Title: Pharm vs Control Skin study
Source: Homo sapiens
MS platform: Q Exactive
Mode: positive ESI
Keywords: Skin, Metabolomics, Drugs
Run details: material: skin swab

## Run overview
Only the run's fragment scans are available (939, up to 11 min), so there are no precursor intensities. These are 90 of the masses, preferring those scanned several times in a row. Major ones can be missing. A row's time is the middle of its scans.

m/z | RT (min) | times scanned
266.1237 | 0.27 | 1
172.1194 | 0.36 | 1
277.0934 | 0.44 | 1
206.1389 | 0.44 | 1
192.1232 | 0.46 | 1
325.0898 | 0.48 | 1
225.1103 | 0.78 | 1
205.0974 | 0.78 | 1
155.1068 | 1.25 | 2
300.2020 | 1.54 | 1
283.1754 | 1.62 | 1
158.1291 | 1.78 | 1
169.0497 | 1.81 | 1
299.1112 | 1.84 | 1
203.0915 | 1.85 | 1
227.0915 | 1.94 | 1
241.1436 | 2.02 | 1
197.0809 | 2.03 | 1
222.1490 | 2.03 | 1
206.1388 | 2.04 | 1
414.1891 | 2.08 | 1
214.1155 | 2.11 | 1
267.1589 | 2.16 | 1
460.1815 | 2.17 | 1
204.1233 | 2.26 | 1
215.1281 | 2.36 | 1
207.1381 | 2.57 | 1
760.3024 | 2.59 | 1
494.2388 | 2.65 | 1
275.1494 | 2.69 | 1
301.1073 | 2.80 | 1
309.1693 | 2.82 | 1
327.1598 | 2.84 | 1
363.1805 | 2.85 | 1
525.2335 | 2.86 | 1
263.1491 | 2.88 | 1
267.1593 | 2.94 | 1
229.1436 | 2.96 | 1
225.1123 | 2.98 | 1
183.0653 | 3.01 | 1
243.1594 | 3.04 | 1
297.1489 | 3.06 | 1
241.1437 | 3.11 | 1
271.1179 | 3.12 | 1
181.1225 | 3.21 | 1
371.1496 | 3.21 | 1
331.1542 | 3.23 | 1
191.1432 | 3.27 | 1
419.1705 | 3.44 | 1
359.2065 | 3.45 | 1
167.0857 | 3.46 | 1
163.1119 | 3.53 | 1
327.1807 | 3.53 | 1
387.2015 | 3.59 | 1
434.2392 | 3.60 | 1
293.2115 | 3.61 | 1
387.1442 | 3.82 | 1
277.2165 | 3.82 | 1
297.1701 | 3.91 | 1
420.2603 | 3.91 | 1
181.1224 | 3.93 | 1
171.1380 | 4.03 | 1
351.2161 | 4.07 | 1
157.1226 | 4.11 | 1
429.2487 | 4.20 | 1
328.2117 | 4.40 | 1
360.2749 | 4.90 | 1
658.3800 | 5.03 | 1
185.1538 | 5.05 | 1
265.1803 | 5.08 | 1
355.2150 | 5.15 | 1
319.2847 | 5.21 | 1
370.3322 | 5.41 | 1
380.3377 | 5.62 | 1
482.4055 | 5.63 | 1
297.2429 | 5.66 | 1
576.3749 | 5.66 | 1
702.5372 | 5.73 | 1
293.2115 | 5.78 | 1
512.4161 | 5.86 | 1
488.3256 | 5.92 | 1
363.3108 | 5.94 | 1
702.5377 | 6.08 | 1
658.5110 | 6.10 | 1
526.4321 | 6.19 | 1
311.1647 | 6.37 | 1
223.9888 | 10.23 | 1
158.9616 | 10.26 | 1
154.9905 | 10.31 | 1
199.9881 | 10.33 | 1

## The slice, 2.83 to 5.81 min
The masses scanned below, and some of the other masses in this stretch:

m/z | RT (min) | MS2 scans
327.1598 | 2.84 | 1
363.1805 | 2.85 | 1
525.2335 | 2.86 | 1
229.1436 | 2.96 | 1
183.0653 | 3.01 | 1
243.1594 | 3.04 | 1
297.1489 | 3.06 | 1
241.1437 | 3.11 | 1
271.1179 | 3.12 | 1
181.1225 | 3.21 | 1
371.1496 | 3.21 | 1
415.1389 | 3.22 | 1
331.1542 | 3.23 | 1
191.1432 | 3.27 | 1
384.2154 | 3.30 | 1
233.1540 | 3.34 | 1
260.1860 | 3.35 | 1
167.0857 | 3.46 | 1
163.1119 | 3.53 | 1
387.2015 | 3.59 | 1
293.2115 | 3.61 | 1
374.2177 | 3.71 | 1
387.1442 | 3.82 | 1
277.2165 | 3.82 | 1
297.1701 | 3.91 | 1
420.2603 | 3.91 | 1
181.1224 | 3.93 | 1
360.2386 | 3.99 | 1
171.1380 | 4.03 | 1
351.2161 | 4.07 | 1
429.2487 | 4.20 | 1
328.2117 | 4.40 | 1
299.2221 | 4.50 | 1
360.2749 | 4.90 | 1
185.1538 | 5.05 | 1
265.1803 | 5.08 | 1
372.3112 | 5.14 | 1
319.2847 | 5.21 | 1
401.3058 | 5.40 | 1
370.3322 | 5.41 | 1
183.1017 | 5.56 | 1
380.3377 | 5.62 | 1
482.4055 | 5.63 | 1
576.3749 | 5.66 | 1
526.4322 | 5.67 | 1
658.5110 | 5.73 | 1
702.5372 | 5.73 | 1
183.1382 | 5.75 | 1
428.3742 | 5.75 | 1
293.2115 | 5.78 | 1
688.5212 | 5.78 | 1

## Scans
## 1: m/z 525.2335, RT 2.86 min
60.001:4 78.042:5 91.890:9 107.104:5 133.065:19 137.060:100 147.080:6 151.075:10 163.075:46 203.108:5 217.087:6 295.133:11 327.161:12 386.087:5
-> Ion C26H37O11+, likely [M+H]+ of C26H36O11; structure open. Likely class: Lignan glycosides.
Chance of each structure for C26H36O11 [M+H]+:
  Secoisolariciresinol monoglucoside, COc1cc(CC(CO)C(COC2OC(CO)C(O)C(O)C2O)Cc2ccc(O)c(OC)c2)ccc1O: 0.27
  none of these: 0.73
Fragment ions:
  217.087 C13H13O3+
  163.075 C10H11O2+
  151.075 C9H11O2+
  147.080 C10H11O+
  137.060 C8H9O2+
  133.065 C9H9O+

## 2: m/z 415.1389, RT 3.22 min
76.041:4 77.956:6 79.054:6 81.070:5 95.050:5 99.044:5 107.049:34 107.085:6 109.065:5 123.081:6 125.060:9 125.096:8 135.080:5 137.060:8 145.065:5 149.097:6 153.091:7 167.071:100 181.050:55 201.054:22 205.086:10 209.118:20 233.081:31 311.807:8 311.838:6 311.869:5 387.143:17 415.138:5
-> The ion is C22H23O8+.
Chance of each structure:
  COc1cc(C=C(C=O)C(C=O)=Cc2cc(OC)c(O)c(OC)c2)cc(OC)c1O as [M+H]+: 0.19
  C=C(C(=O)c1cc(OC)c(O)c(OC)c1)C(CO)C(=O)c1cc(OC)c(O)c(OC)c1 as [M+H-H2O]+: 0.07
  COc1cc(C2OC(=O)C3C(c4cc(OC)c(O)c(OC)c4)OCC23)cc(OC)c1O as [M+H-H2O]+ (in silico): 0.04
  none of these: 0.70
Fragment ions:
  415.138 precursor
  233.081 C13H13O4+ (loss of C9H10O4)
  209.118 C12H17O3+
  205.086 C12H13O3+
  201.054 C12H9O3+
  181.050 C9H9O4+
  167.071 C9H11O3+
  153.091 C9H13O2+
  149.097 C10H13O+
  145.065 C10H9O+
  137.060 C8H9O2+
  135.080 C9H11O+
  125.096 C8H13O+
  125.060 C7H9O2+
  109.065 C7H9O+
  107.085 C8H11+
  107.049 C7H7O+
  99.044 C5H7O2+
  95.050 C6H7O+
  81.070 C6H9+
  79.054 C6H7+

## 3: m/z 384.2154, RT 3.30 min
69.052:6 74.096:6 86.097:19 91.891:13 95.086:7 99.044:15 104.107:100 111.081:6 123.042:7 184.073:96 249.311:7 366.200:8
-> Tentatively the lipid LPC 8:0 (C16H34NO7P, [M+H]+).
Fragment ions:
  184.073 C5H15NO4P+
  111.081 C7H11O+
  104.107 C5H14NO+
  99.044 C5H7O2+
  95.086 C7H11+
  86.097 C5H12N+
  74.096 C4H12N+

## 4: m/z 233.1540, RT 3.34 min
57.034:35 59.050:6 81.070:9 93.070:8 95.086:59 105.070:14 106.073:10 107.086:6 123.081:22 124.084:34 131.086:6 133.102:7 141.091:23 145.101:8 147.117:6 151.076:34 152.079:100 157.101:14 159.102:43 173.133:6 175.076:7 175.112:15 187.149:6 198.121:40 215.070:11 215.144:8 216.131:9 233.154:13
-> Best ion formula, uncertain: C15H21O2+. Some main peaks are unassigned, so the spectrum may be mixed.

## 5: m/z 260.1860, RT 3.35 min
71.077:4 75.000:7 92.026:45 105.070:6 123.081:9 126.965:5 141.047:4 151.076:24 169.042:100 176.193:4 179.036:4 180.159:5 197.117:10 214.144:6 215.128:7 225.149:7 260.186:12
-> Best ion formula, uncertain: C13H26NO4+. A better scan would help confirm this. Some main peaks are unassigned, so the spectrum may be mixed.

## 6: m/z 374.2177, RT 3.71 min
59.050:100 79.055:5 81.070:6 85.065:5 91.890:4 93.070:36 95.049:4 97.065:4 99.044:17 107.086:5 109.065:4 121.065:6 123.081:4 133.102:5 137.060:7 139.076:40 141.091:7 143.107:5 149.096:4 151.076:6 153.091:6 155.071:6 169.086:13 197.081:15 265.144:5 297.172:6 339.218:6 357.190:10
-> Ion C18H32NO7+, likely [M+NH4]+ of C18H28O7; structure open.
Fragment ions:
  357.190 C18H29O7+ (loss of NH3)
  265.144 C15H21O4+
  197.081 C10H13O4+ (loss of C8H19NO3)
  169.086 C9H13O3+
  155.071 C8H11O3+
  153.091 C9H13O2+
  151.076 C9H11O2+
  149.096 C10H13O+
  143.107 C8H15O2+
  141.091 C8H13O2+
  139.076 C8H11O2+
  137.060 C8H9O2+
  133.102 C10H13+
  121.065 C8H9O+
  109.065 C7H9O+
  107.086 C8H11+
  99.044 C5H7O2+
  97.065 C6H9O+
  95.049 C6H7O+
  93.070 C7H9+
  85.065 C5H9O+
  81.070 C6H9+
  79.055 C6H7+
  59.050 C3H7O+

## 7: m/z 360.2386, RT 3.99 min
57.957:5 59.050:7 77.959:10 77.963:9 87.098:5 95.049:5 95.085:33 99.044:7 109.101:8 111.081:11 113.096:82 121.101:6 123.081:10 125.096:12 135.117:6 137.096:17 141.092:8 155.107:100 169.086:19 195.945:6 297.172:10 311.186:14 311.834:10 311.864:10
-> Ion C18H34NO6+, likely [M+NH4]+ of C18H30O6; structure open.
Fragment ions:
  311.186 C17H27O5+
  169.086 C9H13O3+ (loss of C9H21NO3)
  155.107 C9H15O2+
  141.092 C8H13O2+
  137.096 C9H13O+
  135.117 C10H15+
  125.096 C8H13O+
  121.101 C9H13+
  113.096 C7H13O+
  111.081 C7H11O+
  109.101 C8H13+
  99.044 C5H7O2+
  95.085 C7H11+
  95.049 C6H7O+
  59.050 C3H7O+

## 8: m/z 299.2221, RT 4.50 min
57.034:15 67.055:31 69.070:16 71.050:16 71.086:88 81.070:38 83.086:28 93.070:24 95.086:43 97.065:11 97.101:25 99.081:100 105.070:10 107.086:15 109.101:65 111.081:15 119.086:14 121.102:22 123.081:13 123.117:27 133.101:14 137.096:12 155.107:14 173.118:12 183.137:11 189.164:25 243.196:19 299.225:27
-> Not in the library, but it fragments like FA 18:2;O offset by +1.9793 = +O -CH2. Likely C17H30O4, observed as [M+H]+. Treat the relationship as a lead only.
Fragment ions:
  299.225 precursor
  155.107 C9H15O2+ (loss of C8H16O2)
  137.096 C9H13O+ (loss of C8H18O3)
  133.101 C10H13+
  123.117 C9H15+ (loss of C8H16O4)
  121.102 C9H13+ (loss of C8H18O4)
  119.086 C9H11+
  111.081 C7H11O+ (loss of C10H20O3)
  109.101 C8H13+ (loss of C9H18O4)
  107.086 C8H11+ (loss of C9H20O4)
  105.070 C8H9+
  99.081 C6H11O+
  97.101 C7H13+
  97.065 C6H9O+
  95.086 C7H11+
  93.070 C7H9+
  83.086 C6H11+
  81.070 C6H9+
  71.086 C5H11+
  71.050 C4H7O+
  69.070 C5H9+
  67.055 C5H7+
  57.034 C3H5O+

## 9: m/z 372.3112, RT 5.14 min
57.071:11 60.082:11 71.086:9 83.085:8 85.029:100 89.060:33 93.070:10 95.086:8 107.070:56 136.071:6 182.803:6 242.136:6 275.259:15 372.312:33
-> The ion is C21H42NO4+.
Fragment ions:
  372.312 precursor
  275.259 C16H35O3+ (loss of C5H7NO)
  107.070 C4H11O3+
  95.086 C7H11+
  93.070 C7H9+
  85.029 C4H5O2+
  83.085 C6H11+
  71.086 C5H11+
  60.082 C3H10N+
  57.071 C4H9+

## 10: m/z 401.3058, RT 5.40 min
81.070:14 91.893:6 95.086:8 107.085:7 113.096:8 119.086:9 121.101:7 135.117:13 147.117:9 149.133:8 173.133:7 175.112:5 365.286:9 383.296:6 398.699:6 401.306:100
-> The ion is C26H41O3+.
Fragment ions:
  401.306 precursor
  383.296 C26H39O2+ (loss of H2O)
  175.112 C12H15O+
  173.133 C13H17+
  149.133 C11H17+
  147.117 C11H15+
  135.117 C10H15+
  121.101 C9H13+
  119.086 C9H11+
  113.096 C7H13O+
  107.085 C8H11+
  95.086 C7H11+
  81.070 C6H9+

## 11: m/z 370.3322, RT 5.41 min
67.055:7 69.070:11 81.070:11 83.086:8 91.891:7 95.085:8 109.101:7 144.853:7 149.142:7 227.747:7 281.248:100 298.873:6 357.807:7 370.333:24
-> The ion is C22H44NO3+.
Chance of each structure for C22H44NO3 [M]+:
  CCCCCCC=CCCCCCCCC(=O)OCC[N+](C)(C)CCO (in silico): 0.12
  none of these: 0.88
Fragment ions:
  370.333 precursor
  281.248 C18H33O2+ (loss of C4H11NO)
  109.101 C8H13+
  95.085 C7H11+
  83.086 C6H11+
  81.070 C6H9+
  69.070 C5H9+
  67.055 C5H7+

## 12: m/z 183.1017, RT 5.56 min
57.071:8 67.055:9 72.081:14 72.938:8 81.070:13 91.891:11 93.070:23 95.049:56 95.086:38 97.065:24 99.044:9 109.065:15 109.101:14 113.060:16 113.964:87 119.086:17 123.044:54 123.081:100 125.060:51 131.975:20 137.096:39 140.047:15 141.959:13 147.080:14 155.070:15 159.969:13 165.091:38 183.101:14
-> Ion C10H15O3+, likely [M+H]+ of C10H14O3; structure open.
Fragment ions:
  183.101 precursor
  165.091 C10H13O2+ (loss of H2O)
  155.070 C8H11O3+ (loss of C2H4)
  147.080 C10H11O+ (loss of 2 H2O)
  140.047 C7H8O3+•
  137.096 C9H13O+ (loss of CH2O2)
  125.060 C7H9O2+ (loss of C3H6O)
  123.044 C7H7O2+ (loss of C3H8O)
  119.086 C9H11+ (loss of CH2O2 + H2O)
  113.060 C6H9O2+ (loss of C4H6O)
  109.101 C8H13+ (loss of C2H2O3)
  109.065 C7H9O+ (loss of C3H6O2)
  99.044 C5H7O2+ (loss of C5H8O)
  97.065 C6H9O+ (loss of C4H6O2)
  95.086 C7H11+ (loss of C3H4O3)
  95.049 C6H7O+ (loss of C4H8O2)
  93.070 C7H9+ (loss of C3H6O3)
  81.070 C6H9+ (loss of C4H6O3)
  67.055 C5H7+ (loss of C5H8O3)
  57.071 C4H9+ (loss of C6H6O3)

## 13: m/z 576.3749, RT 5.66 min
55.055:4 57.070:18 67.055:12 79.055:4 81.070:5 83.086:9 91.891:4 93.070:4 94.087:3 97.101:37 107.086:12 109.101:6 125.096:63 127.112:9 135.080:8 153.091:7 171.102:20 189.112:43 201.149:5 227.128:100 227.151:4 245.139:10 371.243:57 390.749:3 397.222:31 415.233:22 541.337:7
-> Best ion formula, uncertain: C29H54NO10+.
Fragment ions:
  541.337 C29H49O9+ (loss of H2O + NH3)
  415.233 C21H35O8+ (loss of C8H19NO2)
  371.243 C20H35O6+
  245.139 C12H21O5+
  227.128 C12H19O4+
  201.149 C11H21O3+
  189.112 C9H17O4+
  171.102 C9H15O3+
  153.091 C9H13O2+
  135.080 C9H11O+
  127.112 C8H15O+
  125.096 C8H13O+
  109.101 C8H13+
  107.086 C8H11+
  97.101 C7H13+
  83.086 C6H11+
  81.070 C6H9+
  79.055 C6H7+
  67.055 C5H7+
  57.070 C4H9+
  55.055 C4H7+

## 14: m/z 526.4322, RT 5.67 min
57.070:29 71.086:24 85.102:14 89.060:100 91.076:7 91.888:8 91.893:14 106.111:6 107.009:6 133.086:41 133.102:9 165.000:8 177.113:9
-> [M+NH4]+ of C27H56O8; a weak lead is CCCCCCCCCCCCCOCCOCCOCCOCCOCCOCCOCCO or something close to it.
Fragment ions:
  133.102 C10H13+
  91.076 C4H11O2+
  85.102 C6H13+
  71.086 C5H11+
  57.070 C4H9+

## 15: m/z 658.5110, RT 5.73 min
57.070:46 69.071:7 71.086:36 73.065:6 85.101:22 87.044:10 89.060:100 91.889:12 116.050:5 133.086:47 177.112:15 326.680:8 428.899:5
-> [M+NH4]+ of C33H68O11; a weak lead is C13-Alcohol-10-ethoxylate, CCCCCCCCCCCCCOCCOCCOCCOCCOCCOCCOCCOCCOCCOCCO or something close to it.
Chance of each structure for C33H68O11 [M+NH4]+:
  C13-Alcohol-10-ethoxylate, CCCCCCCCCCCCCOCCOCCOCCOCCOCCOCCOCCOCCOCCOCCO: 0.38
  CC(C)CCCCCCCCCCOCCOCCOCCOCCOCCOCCOCCOCCOCCOCCO: 0.04
  none of these: 0.58
Fragment ions:
  177.112 C8H17O4+
  133.086 C6H13O3+
  89.060 C4H9O2+
  87.044 C4H7O2+
  85.101 C6H13+
  73.065 C4H9O+
  71.086 C5H11+
  69.071 C5H9+
  57.070 C4H9+

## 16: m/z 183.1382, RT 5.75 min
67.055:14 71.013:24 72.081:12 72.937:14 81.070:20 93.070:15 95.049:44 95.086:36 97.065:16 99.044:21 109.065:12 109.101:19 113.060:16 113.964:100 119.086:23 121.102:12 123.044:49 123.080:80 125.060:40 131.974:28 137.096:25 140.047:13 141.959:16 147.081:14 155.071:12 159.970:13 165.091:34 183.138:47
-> Ion C11H19O2+, likely [M+H]+ of C11H18O2; structure open.
Fragment ions:
  183.138 precursor
  137.096 C9H13O+ (loss of C2H6O)
  125.060 C7H9O2+ (loss of C4H10)
  121.102 C9H13+ (loss of C2H6O2)
  119.086 C9H11+
  113.060 C6H9O2+ (loss of C5H10)
  109.101 C8H13+ (loss of C3H6O2)
  109.065 C7H9O+ (loss of C4H10O)
  99.044 C5H7O2+ (loss of C6H12)
  97.065 C6H9O+ (loss of C5H10O)
  95.086 C7H11+ (loss of C4H8O2)
  95.049 C6H7O+ (loss of C5H12O)
  93.070 C7H9+ (loss of C4H10O2)
  81.070 C6H9+ (loss of C5H10O2)
  71.013 C3H3O2+ (loss of C8H16)
  67.055 C5H7+ (loss of C6H12O2)

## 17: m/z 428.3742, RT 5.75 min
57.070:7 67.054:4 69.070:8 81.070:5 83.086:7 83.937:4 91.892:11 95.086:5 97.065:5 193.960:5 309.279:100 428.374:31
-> The ion is C25H50NO4+.
Fragment ions:
  428.374 precursor
  309.279 C20H37O2+ (loss of C5H13NO2)
  97.065 C6H9O+
  95.086 C7H11+
  83.086 C6H11+
  81.070 C6H9+
  69.070 C5H9+
  67.054 C5H7+
  57.070 C4H9+

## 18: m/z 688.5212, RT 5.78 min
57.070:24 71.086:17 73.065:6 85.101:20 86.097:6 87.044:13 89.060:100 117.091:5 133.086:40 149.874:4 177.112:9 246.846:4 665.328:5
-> [M+NH4]+ of C34H70O12; a weak lead is CCCCCCCCCCCCOCCOCCOCCOCCOCCOCCOCCOCCOCCOCCOCCO or something close to it.
Fragment ions:
  177.112 C8H17O4+
  133.086 C6H13O3+
  117.091 C6H13O2+
  89.060 C4H9O2+
  87.044 C4H7O2+
  85.101 C6H13+
  73.065 C4H9O+
  71.086 C5H11+
  57.070 C4H9+

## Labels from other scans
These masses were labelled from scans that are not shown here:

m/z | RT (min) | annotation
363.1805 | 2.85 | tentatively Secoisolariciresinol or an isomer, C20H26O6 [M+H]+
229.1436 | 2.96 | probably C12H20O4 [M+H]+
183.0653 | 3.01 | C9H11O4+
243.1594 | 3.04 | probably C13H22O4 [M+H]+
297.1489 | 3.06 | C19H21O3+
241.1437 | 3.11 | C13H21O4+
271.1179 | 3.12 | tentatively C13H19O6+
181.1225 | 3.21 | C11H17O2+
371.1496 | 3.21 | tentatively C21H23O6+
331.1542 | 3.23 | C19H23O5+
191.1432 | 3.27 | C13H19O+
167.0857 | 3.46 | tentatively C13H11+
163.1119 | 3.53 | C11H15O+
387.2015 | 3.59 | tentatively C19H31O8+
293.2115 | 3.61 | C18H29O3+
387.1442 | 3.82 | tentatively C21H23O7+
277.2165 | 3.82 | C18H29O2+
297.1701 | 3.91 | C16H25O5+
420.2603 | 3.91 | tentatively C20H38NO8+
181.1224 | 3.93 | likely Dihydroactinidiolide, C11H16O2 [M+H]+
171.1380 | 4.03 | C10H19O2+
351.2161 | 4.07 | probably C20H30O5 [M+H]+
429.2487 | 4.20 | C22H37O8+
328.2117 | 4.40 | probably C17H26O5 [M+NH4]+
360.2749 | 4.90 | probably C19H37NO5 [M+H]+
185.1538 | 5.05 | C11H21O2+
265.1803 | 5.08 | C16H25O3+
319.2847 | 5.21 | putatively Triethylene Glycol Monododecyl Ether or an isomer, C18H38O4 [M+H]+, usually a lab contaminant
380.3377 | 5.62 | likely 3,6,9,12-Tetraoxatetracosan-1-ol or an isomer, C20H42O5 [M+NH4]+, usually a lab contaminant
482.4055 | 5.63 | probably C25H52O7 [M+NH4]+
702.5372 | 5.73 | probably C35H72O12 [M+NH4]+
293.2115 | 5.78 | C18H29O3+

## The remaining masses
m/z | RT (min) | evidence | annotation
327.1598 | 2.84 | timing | probably [M+H-2H2O]+ of the molecule that gives 363.1805 (tentatively Secoisolariciresinol or an isomer)
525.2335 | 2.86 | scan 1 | probably C26H36O11 [M+H]+
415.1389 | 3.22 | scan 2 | C22H23O8+
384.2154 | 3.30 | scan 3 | tentatively LPC 8:0, C16H34NO7P [M+H]+
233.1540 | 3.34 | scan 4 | tentatively C15H21O2+ (the spectrum may be mixed)
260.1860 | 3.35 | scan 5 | tentatively C13H26NO4+ (the spectrum may be mixed)
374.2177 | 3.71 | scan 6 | probably C18H28O7 [M+NH4]+
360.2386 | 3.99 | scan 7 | probably C18H30O6 [M+NH4]+
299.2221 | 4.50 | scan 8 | probably C17H30O4 [M+H]+
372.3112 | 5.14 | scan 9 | C21H42NO4+
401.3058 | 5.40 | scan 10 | C26H41O3+
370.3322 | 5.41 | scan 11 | C22H44NO3+
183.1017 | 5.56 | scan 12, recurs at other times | probably C10H14O3 [M+H]+ (perhaps background, or a peak's tail)
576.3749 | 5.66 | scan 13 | tentatively C29H54NO10+
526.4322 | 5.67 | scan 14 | tentatively CCCCCCCCCCCCCOCCOCCOCCOCCOCCOCCOCCO or an isomer, C27H56O8 [M+NH4]+, usually a lab contaminant
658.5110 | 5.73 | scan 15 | tentatively C13-Alcohol-10-ethoxylate or an isomer, C33H68O11 [M+NH4]+, usually a lab contaminant
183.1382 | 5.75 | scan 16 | probably C11H18O2 [M+H]+
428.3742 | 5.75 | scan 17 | C25H50NO4+
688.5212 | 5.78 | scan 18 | tentatively CCCCCCCCCCCCOCCOCCOCCOCCOCCOCCOCCOCCOCCOCCOCCO or an isomer, C34H70O12 [M+NH4]+, usually a lab contaminant

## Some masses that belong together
- At 2.85 min, 2 masses probably come from one molecule, tentatively Secoisolariciresinol or an isomer (C20H26O6): 363.1805 [M+H]+ and 327.1598 [M+H-2H2O]+.